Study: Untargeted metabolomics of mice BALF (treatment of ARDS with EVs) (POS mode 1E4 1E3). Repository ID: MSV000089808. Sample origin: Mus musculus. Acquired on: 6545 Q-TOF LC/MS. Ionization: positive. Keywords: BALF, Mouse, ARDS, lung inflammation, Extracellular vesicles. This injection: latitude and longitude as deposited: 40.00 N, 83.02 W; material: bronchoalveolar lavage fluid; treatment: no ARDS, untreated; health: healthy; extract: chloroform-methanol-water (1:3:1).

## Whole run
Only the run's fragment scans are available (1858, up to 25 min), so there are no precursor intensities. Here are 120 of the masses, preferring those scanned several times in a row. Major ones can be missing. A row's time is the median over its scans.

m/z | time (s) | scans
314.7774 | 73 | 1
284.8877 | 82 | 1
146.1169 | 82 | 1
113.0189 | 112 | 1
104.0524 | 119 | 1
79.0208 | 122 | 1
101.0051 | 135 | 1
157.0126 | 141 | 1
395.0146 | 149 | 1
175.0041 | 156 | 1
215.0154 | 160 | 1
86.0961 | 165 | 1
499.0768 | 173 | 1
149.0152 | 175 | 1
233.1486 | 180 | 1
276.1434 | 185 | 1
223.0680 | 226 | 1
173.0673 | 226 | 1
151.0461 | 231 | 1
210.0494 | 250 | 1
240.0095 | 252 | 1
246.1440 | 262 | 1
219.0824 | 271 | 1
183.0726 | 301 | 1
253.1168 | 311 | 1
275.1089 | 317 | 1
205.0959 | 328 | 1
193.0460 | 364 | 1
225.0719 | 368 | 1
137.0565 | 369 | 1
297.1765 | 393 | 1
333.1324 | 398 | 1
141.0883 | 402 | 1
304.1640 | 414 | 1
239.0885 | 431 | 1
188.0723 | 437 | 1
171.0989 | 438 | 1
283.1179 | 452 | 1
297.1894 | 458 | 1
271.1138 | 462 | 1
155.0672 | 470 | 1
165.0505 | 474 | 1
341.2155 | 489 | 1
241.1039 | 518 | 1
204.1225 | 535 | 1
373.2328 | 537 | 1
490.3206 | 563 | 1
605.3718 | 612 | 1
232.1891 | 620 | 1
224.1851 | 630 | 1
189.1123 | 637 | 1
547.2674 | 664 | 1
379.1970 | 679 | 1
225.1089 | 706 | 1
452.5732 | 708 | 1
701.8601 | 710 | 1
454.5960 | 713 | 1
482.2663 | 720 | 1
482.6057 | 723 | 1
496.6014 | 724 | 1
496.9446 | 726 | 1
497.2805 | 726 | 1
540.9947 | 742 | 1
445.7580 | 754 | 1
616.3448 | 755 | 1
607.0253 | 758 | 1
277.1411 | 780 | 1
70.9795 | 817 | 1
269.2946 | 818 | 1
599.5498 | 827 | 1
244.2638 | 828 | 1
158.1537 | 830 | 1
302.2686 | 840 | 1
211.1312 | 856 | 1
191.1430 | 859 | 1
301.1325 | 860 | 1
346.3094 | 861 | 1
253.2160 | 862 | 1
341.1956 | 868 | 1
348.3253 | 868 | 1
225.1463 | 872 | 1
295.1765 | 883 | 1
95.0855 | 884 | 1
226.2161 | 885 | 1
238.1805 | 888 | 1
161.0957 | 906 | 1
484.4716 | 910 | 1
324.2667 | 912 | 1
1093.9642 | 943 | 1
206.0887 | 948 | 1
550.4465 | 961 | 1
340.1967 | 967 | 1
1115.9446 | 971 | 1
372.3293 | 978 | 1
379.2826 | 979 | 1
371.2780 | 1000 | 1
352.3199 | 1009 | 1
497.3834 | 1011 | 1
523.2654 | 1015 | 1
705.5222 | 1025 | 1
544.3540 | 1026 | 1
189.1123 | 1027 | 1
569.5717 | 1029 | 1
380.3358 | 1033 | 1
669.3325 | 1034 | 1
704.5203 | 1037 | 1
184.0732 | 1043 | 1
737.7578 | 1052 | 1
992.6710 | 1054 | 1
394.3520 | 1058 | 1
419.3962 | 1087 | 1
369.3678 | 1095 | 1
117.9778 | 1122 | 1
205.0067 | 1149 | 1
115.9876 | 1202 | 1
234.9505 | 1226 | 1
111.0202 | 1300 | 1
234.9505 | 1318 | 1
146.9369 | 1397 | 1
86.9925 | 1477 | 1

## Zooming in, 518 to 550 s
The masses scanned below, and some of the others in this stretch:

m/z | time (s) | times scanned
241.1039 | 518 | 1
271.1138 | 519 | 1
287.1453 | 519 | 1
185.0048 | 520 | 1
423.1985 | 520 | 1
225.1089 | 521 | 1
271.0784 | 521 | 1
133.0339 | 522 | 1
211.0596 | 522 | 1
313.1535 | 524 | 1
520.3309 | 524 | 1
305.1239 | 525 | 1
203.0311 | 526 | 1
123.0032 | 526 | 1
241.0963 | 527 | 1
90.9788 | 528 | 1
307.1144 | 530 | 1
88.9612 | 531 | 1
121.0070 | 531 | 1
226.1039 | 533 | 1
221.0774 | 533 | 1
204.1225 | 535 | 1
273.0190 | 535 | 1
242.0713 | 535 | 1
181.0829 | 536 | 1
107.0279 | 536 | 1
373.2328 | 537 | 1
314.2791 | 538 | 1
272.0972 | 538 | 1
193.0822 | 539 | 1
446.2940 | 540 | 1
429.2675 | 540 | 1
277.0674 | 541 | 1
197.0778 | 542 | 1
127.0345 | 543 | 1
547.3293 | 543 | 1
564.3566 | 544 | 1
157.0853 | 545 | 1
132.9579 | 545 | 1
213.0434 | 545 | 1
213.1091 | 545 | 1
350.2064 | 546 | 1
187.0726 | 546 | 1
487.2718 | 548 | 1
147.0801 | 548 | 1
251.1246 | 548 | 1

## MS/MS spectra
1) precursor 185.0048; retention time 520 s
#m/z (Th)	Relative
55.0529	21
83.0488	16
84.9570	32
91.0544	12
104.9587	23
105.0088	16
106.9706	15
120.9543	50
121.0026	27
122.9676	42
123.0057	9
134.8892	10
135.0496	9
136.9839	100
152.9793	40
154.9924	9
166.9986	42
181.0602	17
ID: Reads as inorganic or metal-containing ion.

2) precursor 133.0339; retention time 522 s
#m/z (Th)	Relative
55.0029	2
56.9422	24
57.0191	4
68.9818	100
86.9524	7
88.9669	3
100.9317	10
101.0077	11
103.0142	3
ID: Probably not a sample metabolite as such: magnesium adduct ion, MgC3H9O4+.

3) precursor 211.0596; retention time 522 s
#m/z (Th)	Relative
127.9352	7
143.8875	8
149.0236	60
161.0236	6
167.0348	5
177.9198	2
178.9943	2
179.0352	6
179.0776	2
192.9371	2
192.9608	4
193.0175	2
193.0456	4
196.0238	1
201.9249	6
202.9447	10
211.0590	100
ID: C10H11O5+; most likely C10H10O5 as [M+H]+. No structure assigned.
Structure candidates for C10H10O5 [M+H]+, most likely first:
4-[(2-hydroxyethoxy)carbonyl]benzoic acid, O=C(O)c1ccc(C(=O)OCCO)cc1: 0.19
O=C(O)c1ccccc1C(=O)OCCO: 0.04
3-(2-hydroxyethoxycarbonyl)benzoic acid, O=C(O)c1cccc(C(=O)OCCO)c1: 0.04
something else: 0.73
Peak formulas, by exact mass:
149.0236 C8H5O3+ (C2H6O2 lost)
161.0236 C9H5O3+
211.0590 C10H11O5+ precursor

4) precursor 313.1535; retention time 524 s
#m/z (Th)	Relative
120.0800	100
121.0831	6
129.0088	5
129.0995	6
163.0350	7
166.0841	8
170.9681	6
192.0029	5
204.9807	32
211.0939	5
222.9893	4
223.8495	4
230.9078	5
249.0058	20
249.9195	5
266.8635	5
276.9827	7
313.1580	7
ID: Tentatively Phe-Phe, NC(Cc1ccccc1)C(=O)NC(Cc1ccccc1)C(=O)O or a related isomer (C18H20N2O3, [M+H]+). Class: Carboxylic acids and derivatives.
Peak formulas, by exact mass:
120.0800 C8H10N+

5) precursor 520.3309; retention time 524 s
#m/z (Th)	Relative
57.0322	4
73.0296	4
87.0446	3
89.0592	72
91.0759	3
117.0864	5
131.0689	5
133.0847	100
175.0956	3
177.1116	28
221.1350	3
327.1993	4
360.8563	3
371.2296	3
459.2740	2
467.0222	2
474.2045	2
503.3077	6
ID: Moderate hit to undecaethylene glycol, OCCOCCOCCOCCOCCOCCOCCOCCOCCOCCOCCO; C22H46O12 as [M+NH4]+. The formula is firmer than the structure. Class: Organooxygen compounds.
Peak formulas, by exact mass:
87.0446 C4H7O2+
89.0592 C4H9O2+
131.0689 C6H11O3+
133.0847 C6H13O3+
175.0956 C8H15O4+
177.1116 C8H17O4+
503.3077 C22H47O12+ (NH3 lost)

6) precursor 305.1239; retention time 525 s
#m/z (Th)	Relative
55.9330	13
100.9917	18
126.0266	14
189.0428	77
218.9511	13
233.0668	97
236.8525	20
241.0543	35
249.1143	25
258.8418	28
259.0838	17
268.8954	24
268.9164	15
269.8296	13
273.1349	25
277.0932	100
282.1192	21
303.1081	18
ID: Precursor loses C2H4 to 277.0932. Ranked ion formulas (unconfirmed): C14H17N4O4+ 0.09.

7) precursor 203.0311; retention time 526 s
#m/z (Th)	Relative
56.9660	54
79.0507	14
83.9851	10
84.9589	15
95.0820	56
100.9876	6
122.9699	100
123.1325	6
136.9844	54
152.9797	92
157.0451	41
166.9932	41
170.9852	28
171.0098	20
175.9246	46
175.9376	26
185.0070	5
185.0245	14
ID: Reads as inorganic or metal-containing ion. A better scan would help confirm this.

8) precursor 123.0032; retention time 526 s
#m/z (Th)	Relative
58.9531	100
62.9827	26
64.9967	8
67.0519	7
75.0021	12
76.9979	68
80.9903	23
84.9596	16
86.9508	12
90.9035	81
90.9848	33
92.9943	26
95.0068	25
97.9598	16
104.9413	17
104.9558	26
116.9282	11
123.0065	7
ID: Reads as inorganic or metal-containing ion. A better scan would help confirm this.

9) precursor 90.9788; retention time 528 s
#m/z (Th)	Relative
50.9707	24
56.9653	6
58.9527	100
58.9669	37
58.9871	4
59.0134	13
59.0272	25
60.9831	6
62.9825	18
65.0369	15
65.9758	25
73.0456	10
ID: Reads as salt cluster ion.

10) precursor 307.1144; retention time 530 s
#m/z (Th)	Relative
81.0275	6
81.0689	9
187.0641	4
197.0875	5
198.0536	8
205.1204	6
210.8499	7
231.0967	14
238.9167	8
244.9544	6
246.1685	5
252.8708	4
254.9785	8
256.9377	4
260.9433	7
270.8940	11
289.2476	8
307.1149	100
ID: Ion formula probably C14H20NaO6+.

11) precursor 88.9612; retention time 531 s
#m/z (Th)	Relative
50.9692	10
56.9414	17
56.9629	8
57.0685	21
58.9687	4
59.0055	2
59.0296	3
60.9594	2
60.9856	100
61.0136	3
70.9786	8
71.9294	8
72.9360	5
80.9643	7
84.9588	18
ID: Reads as inorganic or metal-containing ion.

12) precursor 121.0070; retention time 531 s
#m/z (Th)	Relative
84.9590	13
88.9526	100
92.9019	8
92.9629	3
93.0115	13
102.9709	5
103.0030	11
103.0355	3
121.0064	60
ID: Reads as inorganic or metal-containing ion.

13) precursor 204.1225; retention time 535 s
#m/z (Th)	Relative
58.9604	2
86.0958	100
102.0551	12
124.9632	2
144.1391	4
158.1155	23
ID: Composition C9H18NO4+; not identified further. Class: Carboxylic acids and derivatives.
Peak formulas, by exact mass:
86.0958 C5H12N+
102.0551 C4H8NO2+

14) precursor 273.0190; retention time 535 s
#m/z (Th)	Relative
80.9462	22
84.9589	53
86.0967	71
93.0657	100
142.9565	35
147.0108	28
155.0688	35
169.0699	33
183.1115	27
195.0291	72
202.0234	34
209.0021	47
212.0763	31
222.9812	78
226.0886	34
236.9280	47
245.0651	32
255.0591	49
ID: Precursor loses CH2O2 + H2O to 209.0021.

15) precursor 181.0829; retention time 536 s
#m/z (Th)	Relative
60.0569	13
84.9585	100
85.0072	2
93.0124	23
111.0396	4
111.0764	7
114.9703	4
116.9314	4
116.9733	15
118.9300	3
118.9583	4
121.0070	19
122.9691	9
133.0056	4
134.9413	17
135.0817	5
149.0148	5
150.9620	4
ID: Ion formula probably C8H14NaO3+. Another ion of the same compound would help confirm this. Much of the strong signal is not assigned to this ion.

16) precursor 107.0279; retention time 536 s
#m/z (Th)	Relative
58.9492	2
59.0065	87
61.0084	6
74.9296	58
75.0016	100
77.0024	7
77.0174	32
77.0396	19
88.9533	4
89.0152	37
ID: Precursor loses CH2O to 77.0174, CH4O to 75.0016.

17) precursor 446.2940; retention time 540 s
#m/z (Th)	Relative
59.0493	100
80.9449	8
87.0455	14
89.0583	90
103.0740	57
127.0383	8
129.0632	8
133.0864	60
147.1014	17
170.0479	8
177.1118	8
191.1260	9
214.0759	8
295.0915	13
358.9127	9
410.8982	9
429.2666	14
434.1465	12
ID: [M+NH4]+ of C19H40O10, probably nonaethylene glycol monomethyl ether, COCCOCCOCCOCCOCCOCCOCCOCCOCCO. Class: Organooxygen compounds.
Structure candidates for C19H40O10 [M+NH4]+, most likely first:
nonaethylene glycol monomethyl ether, COCCOCCOCCOCCOCCOCCOCCOCCOCCO: 0.71
something else: 0.29
Peak formulas, by exact mass:
59.0493 C3H7O+
89.0583 C4H9O2+
103.0740 C5H11O2+ (*CCOCCOC)
127.0383 C6H7O3+
133.0864 C6H13O3+
147.1014 C7H15O3+ (*CCOCCOCCOC)
177.1118 C8H17O4+
191.1260 C9H19O4+ (*CCOCCOCCOCCOC)
429.2666 C19H41O10+ (NH3 lost)

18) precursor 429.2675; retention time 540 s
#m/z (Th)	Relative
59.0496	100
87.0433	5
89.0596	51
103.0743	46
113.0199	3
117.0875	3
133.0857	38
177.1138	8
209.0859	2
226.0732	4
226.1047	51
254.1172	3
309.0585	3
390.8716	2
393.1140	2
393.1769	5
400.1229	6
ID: Comes out with scan 17, and the two masses fit one molecule, C19H40O10, as [M+NH4]+ there and [M+H]+ here. [M+H]+ of C19H40O10; best candidate, uncertain: nonaethylene glycol monomethyl ether, COCCOCCOCCOCCOCCOCCOCCOCCOCCO. Class: Organooxygen compounds.
Structure candidates for C19H40O10 [M+H]+, most likely first:
nonaethylene glycol monomethyl ether, COCCOCCOCCOCCOCCOCCOCCOCCOCCO: 0.69
something else: 0.31
Peak formulas, by exact mass:
59.0496 C3H7O+
87.0433 C4H7O2+
89.0596 C4H9O2+
103.0743 C5H11O2+
133.0857 C6H13O3+

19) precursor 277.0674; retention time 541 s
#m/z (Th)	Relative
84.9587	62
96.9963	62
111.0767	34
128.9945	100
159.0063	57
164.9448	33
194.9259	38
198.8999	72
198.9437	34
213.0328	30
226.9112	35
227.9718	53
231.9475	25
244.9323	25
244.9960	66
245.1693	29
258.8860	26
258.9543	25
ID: Composition C12H14NaO6+; not identified further. Another ion of the same compound would help confirm this. Much of the strong signal is not assigned to this ion.

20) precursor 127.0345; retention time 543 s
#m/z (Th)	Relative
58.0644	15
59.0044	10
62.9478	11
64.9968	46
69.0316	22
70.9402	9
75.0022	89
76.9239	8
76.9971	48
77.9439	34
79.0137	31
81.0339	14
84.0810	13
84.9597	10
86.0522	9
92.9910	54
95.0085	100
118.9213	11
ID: Probably not a sample metabolite as such: magnesium adduct ion, MgC3H7N2O2+. A better scan would help confirm this.

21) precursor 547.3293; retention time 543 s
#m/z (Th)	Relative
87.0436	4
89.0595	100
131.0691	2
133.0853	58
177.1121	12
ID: [M+H]+ of C24H50O13; probably dodecaethylene glycol, OCCOCCOCCOCCOCCOCCOCCOCCOCCOCCOCCOCCO or a near isomer. Class: Organooxygen compounds.
Structure candidates for C24H50O13 [M+H]+, most likely first:
dodecaethylene glycol, OCCOCCOCCOCCOCCOCCOCCOCCOCCOCCOCCOCCO: 0.46
something else: 0.54
Peak formulas, by exact mass:
87.0436 C4H7O2+
89.0595 C4H9O2+
133.0853 C6H13O3+
177.1121 C8H17O4+

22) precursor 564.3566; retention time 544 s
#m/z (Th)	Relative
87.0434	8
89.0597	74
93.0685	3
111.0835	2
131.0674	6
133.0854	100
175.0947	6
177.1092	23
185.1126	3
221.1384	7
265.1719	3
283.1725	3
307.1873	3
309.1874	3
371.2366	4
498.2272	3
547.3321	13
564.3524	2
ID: Elutes with scan 21, and the two masses fit one molecule, C24H50O13, as [M+H]+ there and [M+NH4]+ here. [M+NH4]+ of C24H50O13. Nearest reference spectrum dodecaethylene glycol, OCCOCCOCCOCCOCCOCCOCCOCCOCCOCCOCCOCCO; the fit is partial, so an isomer is as likely. Class: Organic oxygen compounds / Organooxygen compounds.
Peak formulas, by exact mass:
87.0434 C4H7O2+
89.0597 C4H9O2+
133.0854 C6H13O3+
175.0947 C8H15O4+
221.1384 C10H21O5+
309.1874 C14H29O7+
547.3321 C24H51O13+ (NH3 lost)
564.3524 C24H54NO13+ precursor

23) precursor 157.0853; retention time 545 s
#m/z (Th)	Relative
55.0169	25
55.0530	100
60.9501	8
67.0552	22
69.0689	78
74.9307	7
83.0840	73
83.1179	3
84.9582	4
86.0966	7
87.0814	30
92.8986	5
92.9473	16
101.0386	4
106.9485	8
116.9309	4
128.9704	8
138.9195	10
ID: Composition C8H13O3+; not identified further.
Peak formulas, by exact mass:
55.0169 C3H3O+
55.0530 C4H7+
67.0552 C5H7+ (C3H6O3 lost)
69.0689 C5H9+ (C3H4O3 lost)
83.0840 C6H11+ (C2H2O3 lost)

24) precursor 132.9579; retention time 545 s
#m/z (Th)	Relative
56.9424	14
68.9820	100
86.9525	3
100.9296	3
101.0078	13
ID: Reads as inorganic or metal-containing ion.

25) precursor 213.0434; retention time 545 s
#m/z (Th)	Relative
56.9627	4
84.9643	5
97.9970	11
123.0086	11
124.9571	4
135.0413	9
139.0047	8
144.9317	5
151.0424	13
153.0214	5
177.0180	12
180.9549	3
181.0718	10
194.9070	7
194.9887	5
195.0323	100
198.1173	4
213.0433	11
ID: Precursor loses H2O to 195.0323. Ranked ion formulas (unconfirmed): C7H9N4O2S+ 0.20.

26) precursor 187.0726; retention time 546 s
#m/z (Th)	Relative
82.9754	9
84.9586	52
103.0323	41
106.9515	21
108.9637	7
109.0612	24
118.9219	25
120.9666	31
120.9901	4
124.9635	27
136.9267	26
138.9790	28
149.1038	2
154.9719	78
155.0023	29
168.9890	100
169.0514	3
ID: Ion formula probably C10H12NaO2+. Another ion of the same compound would help confirm this. Much of the strong signal is not assigned to this ion.

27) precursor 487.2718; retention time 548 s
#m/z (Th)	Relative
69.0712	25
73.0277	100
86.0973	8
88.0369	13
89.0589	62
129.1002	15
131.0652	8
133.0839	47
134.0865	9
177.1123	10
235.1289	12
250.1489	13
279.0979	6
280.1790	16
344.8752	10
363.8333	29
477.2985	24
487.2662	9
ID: Ion formula probably C21H43O12+.

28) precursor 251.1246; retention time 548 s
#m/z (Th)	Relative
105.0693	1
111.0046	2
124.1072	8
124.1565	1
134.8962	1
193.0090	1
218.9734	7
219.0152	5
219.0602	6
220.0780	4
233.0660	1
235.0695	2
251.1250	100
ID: Ion formula probably C12H20NaO4+. A better scan would help confirm this.

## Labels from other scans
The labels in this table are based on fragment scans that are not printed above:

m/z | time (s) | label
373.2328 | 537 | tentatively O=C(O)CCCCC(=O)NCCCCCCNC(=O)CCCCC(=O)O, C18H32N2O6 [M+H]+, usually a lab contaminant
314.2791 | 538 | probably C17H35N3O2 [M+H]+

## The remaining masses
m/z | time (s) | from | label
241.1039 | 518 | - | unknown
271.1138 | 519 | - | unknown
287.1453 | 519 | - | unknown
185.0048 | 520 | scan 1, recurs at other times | probably an inorganic or metal-containing ion (perhaps background, or a peak's tail)
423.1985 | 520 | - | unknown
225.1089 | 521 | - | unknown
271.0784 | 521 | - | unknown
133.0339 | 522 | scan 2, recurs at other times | probably a magnesium adduct ion (perhaps background, or a peak's tail)
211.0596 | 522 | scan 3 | probably C10H10O5 [M+H]+
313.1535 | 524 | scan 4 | tentatively Phe-Phe or an isomer, C18H20N2O3 [M+H]+
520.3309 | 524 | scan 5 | tentatively undecaethylene glycol or an isomer, C22H46O12 [M+NH4]+, usually a lab contaminant
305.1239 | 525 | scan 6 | unknown
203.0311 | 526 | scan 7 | probably an inorganic or metal-containing ion
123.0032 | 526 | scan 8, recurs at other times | probably an inorganic or metal-containing ion (perhaps background, or a peak's tail)
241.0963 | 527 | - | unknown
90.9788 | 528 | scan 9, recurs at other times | probably a salt cluster ion (perhaps background, or a peak's tail)
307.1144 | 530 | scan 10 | tentatively C14H20NaO6+
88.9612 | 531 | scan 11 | probably an inorganic or metal-containing ion
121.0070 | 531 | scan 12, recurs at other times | probably an inorganic or metal-containing ion (perhaps background, or a peak's tail)
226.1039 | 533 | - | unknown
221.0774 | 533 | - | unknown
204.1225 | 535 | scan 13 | C9H18NO4+
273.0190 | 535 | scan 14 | unknown
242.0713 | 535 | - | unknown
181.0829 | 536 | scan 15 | tentatively C8H14NaO3+ (the spectrum may be mixed)
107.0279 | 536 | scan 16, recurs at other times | unknown (perhaps background, or a peak's tail)
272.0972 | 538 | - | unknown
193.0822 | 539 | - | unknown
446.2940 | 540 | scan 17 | likely nonaethylene glycol monomethyl ether, C19H40O10 [M+NH4]+, usually a lab contaminant
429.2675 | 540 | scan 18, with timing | probably [M+H]+ of the molecule that gives 446.2940 (likely nonaethylene glycol monomethyl ether), usually a lab contaminant
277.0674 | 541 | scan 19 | probably C12H14NaO6+ (the spectrum may be mixed)
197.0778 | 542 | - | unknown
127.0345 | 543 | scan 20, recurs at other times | probably a magnesium adduct ion (perhaps background, or a peak's tail)
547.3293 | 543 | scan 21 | likely dodecaethylene glycol or an isomer, C24H50O13 [M+H]+, usually a lab contaminant
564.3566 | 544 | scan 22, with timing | probably [M+NH4]+ of the molecule that gives 547.3293 (likely dodecaethylene glycol or an isomer), usually a lab contaminant
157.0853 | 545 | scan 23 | C8H13O3+
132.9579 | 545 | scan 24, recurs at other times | probably an inorganic or metal-containing ion (perhaps background, or a peak's tail)
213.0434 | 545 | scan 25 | unknown
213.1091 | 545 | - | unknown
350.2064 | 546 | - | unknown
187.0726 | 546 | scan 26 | tentatively C10H12NaO2+ (the spectrum may be mixed)
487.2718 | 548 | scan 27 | tentatively C21H43O12+
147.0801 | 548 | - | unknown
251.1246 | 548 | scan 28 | tentatively C12H20NaO4+

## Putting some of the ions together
- At 540 s, 2 masses probably come from one molecule, likely nonaethylene glycol monomethyl ether (C19H40O10), usually a lab contaminant: 446.2940 [M+NH4]+ and 429.2675 [M+H]+.
- At 543 s, 2 masses probably come from one molecule, likely dodecaethylene glycol or an isomer (C24H50O13), usually a lab contaminant: 547.3293 [M+H]+ and 564.3566 [M+NH4]+.